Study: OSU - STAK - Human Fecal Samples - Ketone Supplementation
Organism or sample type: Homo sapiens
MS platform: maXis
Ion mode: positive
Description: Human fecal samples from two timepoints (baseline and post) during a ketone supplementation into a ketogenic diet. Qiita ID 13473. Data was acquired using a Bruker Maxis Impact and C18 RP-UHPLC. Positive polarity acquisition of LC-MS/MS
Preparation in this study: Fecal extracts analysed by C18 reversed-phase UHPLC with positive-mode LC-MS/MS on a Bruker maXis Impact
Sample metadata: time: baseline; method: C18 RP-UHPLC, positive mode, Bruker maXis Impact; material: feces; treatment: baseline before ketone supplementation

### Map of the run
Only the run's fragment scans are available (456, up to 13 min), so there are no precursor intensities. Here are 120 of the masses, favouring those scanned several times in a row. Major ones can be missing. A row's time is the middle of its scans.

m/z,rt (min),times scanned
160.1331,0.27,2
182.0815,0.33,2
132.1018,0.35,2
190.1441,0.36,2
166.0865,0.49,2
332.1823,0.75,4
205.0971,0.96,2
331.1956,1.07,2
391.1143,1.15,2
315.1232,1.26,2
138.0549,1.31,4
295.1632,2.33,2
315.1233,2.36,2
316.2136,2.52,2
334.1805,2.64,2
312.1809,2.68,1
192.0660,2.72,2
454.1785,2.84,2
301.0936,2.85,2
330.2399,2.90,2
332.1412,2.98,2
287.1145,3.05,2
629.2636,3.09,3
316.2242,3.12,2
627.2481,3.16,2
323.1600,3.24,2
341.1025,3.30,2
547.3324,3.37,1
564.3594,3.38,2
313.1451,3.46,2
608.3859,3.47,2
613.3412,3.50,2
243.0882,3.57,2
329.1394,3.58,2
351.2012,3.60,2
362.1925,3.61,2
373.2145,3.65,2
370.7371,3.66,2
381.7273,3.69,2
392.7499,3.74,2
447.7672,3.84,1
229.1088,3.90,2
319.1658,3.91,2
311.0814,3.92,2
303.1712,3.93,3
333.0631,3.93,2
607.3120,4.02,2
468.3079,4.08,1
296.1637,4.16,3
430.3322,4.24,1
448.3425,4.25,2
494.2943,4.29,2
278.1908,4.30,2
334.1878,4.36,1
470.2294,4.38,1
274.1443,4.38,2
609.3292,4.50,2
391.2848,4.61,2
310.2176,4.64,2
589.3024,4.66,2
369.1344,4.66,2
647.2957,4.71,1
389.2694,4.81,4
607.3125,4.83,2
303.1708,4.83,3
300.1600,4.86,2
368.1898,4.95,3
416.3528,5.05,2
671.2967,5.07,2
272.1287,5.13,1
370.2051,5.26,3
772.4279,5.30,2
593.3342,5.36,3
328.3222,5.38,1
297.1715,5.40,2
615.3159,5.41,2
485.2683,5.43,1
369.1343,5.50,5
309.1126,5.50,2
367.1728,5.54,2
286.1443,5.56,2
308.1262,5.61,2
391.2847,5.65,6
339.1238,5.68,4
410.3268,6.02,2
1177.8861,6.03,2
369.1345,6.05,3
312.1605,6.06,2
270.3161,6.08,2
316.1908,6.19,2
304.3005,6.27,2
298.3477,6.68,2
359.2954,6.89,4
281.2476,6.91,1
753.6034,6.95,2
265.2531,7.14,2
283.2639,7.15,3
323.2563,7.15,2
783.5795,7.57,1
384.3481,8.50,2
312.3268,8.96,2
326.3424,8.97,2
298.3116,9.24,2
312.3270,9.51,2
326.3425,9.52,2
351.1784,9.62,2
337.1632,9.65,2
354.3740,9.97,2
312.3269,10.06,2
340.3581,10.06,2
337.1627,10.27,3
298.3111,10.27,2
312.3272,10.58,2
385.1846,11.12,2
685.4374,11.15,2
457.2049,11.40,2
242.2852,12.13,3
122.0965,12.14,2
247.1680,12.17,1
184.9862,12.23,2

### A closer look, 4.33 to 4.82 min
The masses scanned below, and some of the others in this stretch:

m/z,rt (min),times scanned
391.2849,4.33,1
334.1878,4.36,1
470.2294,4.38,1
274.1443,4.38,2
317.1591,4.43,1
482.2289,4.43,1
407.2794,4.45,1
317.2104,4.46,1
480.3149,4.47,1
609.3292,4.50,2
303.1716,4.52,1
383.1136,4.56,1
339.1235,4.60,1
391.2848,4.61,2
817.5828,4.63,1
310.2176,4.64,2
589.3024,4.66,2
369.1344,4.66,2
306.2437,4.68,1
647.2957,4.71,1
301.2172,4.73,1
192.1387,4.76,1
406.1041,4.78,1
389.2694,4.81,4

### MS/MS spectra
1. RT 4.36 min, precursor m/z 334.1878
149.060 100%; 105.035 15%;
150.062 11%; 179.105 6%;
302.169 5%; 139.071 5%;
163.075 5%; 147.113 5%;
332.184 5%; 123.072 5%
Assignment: No confident match or formula.

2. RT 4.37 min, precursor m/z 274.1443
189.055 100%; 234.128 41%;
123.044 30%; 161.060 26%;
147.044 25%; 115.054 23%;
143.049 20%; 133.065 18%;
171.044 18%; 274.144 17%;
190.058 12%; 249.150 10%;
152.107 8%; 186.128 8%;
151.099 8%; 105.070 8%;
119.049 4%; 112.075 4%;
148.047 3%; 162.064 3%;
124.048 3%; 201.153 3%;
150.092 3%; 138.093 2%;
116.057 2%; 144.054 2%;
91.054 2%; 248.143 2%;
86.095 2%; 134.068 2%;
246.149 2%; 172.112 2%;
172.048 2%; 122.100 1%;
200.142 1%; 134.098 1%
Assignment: The ion is C16H20NO3+.
Fragment ions:
105.070 C8H9+
115.054 C9H7+
123.044 C7H7O2+
133.065 C9H9O+
143.049 C10H7O+
147.044 C9H7O2+
152.107 C9H14NO+
161.060 C10H9O2+
171.044 C11H7O2+
186.128 C13H16N+ (C3H4O3 lost)
189.055 C11H9O3+ (C5H11N lost)
274.144 precursor

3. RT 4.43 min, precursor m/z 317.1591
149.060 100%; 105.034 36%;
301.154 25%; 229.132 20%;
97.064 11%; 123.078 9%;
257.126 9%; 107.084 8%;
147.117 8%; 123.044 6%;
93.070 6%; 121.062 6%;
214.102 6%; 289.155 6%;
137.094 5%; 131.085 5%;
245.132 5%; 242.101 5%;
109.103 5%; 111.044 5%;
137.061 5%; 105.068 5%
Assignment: Small ions: 147.117 C11H15+, 123.044 C7H7O2+, 93.070 C7H9+.

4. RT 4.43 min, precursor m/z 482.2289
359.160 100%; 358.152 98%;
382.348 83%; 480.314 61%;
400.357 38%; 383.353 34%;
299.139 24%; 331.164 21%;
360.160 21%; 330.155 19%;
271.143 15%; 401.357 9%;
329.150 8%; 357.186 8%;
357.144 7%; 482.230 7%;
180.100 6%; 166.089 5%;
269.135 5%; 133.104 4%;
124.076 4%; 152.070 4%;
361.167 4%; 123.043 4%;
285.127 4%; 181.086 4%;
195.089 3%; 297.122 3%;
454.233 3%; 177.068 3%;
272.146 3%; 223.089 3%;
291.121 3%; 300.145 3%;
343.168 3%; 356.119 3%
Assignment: C26H32N3O6+; most likely C26H31N3O6 as [M+H]+. No structure assigned. Likely class: Tetrapyrroles and derivatives. A better scan would help confirm this.
Fragment ions:
124.076 C7H10NO+
271.143 C16H19N2O2+
299.139 C17H19N2O3+
329.150 C18H21N2O4+
331.164 C18H23N2O4+
357.144 C19H21N2O5+
357.186 C25H25O2+
358.152 C19H22N2O5+•
359.160 C19H23N2O5+
482.230 precursor

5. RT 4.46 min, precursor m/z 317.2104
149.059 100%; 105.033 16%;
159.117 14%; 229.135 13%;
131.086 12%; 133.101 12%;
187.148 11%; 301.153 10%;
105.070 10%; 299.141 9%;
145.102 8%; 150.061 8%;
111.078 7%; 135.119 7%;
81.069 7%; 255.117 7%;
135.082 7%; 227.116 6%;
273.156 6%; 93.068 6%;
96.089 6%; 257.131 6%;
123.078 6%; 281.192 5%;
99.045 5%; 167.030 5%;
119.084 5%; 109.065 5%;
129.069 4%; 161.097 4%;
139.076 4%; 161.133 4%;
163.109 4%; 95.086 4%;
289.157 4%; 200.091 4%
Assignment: Best ion formula, uncertain: C20H29O3+.
Fragment ions:
95.086 C7H11+
105.033 C7H5O+
105.070 C8H9+
109.065 C7H9O+
129.069 C10H9+
131.086 C10H11+
133.101 C10H13+
139.076 C8H11O2+
145.102 C11H13+
149.059 C9H9O2+
159.117 C12H15+
161.097 C11H13O+
161.133 C12H17+
187.148 C14H19+
Ranked candidates for C20H28O3 [M+H]+:
hydroxyretinoate, CC(C=CC1=C(C)C(O)CCC1(C)C)=CC=CC(C)=CC(=O)O: 0.22
other: 0.78

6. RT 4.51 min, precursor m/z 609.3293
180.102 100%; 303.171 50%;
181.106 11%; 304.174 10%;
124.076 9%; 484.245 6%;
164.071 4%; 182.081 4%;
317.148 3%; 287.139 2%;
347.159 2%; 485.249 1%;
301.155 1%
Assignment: C33H45N4O7+; most likely C33H44N4O7 as [M+H]+. No structure assigned. Likely class: Tetrapyrroles and derivatives.
Fragment ions:
124.076 C7H10NO+
180.102 C10H14NO2+
303.171 C17H23N2O3+
484.245 C26H34N3O6+

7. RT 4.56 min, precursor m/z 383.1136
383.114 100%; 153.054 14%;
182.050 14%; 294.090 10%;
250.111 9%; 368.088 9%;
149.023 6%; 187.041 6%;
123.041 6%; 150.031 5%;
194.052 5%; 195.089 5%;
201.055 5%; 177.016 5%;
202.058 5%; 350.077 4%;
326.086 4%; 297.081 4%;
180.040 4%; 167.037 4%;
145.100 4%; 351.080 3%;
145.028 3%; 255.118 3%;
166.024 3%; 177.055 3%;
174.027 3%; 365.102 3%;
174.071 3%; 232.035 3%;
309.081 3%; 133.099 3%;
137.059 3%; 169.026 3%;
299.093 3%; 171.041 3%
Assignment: Mass differences fit H2O to 365.102. Small ions: 166.024 C6H4N3O3+. Candidate ion formulas, none certain: C14H19N6O5S+ 0.46.

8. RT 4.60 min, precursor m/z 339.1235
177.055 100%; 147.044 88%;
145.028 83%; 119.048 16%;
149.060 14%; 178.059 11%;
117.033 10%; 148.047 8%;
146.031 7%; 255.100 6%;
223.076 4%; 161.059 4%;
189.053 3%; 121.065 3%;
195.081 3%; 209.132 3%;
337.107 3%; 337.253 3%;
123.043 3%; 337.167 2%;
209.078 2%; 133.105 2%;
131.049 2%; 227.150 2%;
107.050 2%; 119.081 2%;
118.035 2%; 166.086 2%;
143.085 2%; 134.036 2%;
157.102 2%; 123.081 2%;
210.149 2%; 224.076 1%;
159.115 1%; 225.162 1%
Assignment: C20H18O5, seen as [M+H]+. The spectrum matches Demethoxycurcumin, c1cc(O)ccc1C=CC(=O)CC(=O)C=Cc1ccc(O)c(OC)c1 (MSI level 2). Stereochemistry is not determined. Compound class: Diarylheptanoids.
Fragment ions:
117.033 C8H5O+
119.048 C8H7O+ (piece *C=Cc1ccc(O)cc1)
121.065 C8H9O+ (piece *C=Cc1ccc(O)cc1)
131.049 C9H7O+
145.028 C9H5O2+
147.044 C9H7O2+ coumaroyl acylium
149.060 C9H9O2+
161.059 C10H9O2+ (piece *CC(=O)C=Cc1ccc(O)cc1)
177.055 C10H9O3+ feruloyl acylium
195.081 C14H11O+
223.076 C15H11O2+

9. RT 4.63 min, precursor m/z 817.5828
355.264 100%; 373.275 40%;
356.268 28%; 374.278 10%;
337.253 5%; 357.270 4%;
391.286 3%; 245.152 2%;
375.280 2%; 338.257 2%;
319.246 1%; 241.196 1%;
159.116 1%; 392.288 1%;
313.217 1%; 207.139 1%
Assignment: The ion is C48H81O10+. Likely class: Steroids and steroid derivatives.
Fragment ions:
337.253 C24H33O+
355.264 C24H35O2+
373.275 C24H37O3+

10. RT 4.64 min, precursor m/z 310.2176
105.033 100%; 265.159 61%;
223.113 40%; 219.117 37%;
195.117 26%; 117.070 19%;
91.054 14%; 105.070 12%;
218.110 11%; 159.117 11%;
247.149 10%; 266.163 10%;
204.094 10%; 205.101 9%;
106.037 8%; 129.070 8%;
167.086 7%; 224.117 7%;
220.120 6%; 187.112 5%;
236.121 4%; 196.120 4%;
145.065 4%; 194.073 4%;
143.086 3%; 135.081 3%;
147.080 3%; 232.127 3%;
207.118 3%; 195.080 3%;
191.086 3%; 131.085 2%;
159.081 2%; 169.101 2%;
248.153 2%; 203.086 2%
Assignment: The ion is C21H28NO+. Likely class: Benzene and substituted derivatives.
Fragment ions:
91.054 C7H7+
105.033 C7H5O+
105.070 C8H9+
117.070 C9H9+
129.070 C10H9+
159.117 C12H15+
167.086 C13H11+
187.112 C13H15O+
195.117 C15H15+
223.113 C16H15O+ (C5H13N lost)
247.149 C19H19+
265.159 C19H21O+ (C2H7N lost)

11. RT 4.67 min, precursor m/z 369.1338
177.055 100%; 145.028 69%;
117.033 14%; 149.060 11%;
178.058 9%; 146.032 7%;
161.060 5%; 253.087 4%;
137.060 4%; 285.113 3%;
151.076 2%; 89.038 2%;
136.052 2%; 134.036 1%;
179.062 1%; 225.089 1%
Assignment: curcumin, C21H20O6, [M+H]+, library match (level 2). SMILES COc1cc(C=CC(=O)CC(=O)C=Cc2ccc(O)c(OC)c2)ccc1O. Class: Diarylheptanoids.
Fragment ions:
117.033 C8H5O+
137.060 C8H9O2+
145.028 C9H5O2+
149.060 C9H9O2+ (piece *C=Cc1ccc(O)c(OC)c1)
151.076 C9H11O2+ (piece *C=Cc1ccc(O)c(OC)c1)
161.060 C10H9O2+
177.055 C10H9O3+ feruloyl acylium
285.113 C17H17O4+ (C4H4O2 lost)

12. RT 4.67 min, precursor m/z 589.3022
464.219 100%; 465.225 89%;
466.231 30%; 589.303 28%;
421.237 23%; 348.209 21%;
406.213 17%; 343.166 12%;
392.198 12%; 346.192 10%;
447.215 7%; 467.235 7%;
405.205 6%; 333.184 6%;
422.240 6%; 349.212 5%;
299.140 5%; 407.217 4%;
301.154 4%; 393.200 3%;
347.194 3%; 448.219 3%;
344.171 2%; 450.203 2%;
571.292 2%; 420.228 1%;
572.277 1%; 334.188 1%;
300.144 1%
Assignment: C33H41N4O6+; most likely C33H40N4O6 as [M+H]+. No structure assigned. Likely class: Tetrapyrroles and derivatives.
Fragment ions:
299.140 C17H19N2O3+
333.184 C23H25O2+
343.166 C19H23N2O4+
346.192 C22H24N3O+
392.198 C23H26N3O3+
405.205 C26H29O4+
406.213 C24H28N3O3+
464.219 C26H30N3O5+
589.303 precursor
Ranked candidates for C33H40N4O6 [M+H]+:
CC=C1C(=CC2=NC(=Cc3[nH]c(CC4NC(=O)C(CC)=C4C)c(C)c3CCC(=O)O)C(CCC(=O)O)=C2C)NC(=O)C1C (in silico): 0.13
other: 0.87

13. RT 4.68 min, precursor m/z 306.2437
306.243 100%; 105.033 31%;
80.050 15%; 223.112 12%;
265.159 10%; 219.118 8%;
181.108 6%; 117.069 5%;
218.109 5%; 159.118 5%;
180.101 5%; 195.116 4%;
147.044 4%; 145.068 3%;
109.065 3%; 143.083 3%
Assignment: Best ion formula, uncertain: C19H32NO2+.
Fragment ions:
80.050 C5H6N+
105.033 C7H5O+
109.065 C7H9O+
117.069 C9H9+
147.044 C9H7O2+
306.243 precursor

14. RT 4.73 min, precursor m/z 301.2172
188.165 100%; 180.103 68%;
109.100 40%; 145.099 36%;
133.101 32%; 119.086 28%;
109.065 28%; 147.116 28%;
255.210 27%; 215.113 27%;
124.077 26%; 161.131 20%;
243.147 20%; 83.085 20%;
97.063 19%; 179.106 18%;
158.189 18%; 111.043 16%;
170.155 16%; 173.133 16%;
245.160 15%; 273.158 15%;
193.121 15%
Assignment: Best ion formula, uncertain: C20H29O2+.

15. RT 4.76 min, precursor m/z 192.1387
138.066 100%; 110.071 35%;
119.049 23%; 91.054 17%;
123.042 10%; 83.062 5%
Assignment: Best ion formula, uncertain: C12H18NO+. Much of the strong signal is not assigned to this ion.

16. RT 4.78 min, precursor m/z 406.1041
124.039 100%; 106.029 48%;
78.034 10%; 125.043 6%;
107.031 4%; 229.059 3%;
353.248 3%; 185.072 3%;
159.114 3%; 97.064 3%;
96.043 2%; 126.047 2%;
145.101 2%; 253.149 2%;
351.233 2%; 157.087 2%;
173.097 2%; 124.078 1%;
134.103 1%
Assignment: Small ions: 78.034 C5H4N+. Candidate ion formulas, none certain: C21H16N3O6+ 0.46.

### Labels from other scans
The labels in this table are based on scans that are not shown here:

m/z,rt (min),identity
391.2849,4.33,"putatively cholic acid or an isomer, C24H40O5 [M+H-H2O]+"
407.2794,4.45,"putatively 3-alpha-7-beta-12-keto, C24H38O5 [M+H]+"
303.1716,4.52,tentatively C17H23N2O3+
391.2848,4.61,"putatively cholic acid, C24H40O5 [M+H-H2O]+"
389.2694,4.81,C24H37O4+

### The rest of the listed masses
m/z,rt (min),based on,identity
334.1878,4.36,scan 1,not assigned
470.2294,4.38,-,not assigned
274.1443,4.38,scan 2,C16H20NO3+
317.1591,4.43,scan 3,not assigned
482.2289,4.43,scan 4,probably C26H31N3O6 [M+H]+
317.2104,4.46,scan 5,tentatively C20H29O3+
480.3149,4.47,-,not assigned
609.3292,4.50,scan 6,probably C33H44N4O7 [M+H]+
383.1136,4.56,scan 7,not assigned
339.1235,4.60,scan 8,"putatively Demethoxycurcumin, C20H18O5 [M+H]+"
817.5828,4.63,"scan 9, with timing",probably [2M+H]+ of the molecule that gives 391.2848 (putatively cholic acid)
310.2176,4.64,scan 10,C21H28NO+
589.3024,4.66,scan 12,probably C33H40N4O6 [M+H]+
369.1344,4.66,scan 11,"putatively curcumin, C21H20O6 [M+H]+"
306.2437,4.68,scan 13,tentatively C19H32NO2+
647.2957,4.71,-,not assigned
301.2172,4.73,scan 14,tentatively C20H29O2+
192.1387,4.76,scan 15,tentatively C12H18NO+ (the spectrum may be mixed)
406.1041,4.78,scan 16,not assigned

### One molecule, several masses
- At 4.61 min, 2 masses probably come from one molecule, putatively cholic acid (C24H40O5): 391.2848 [M+H-H2O]+ and 817.5828 [2M+H]+.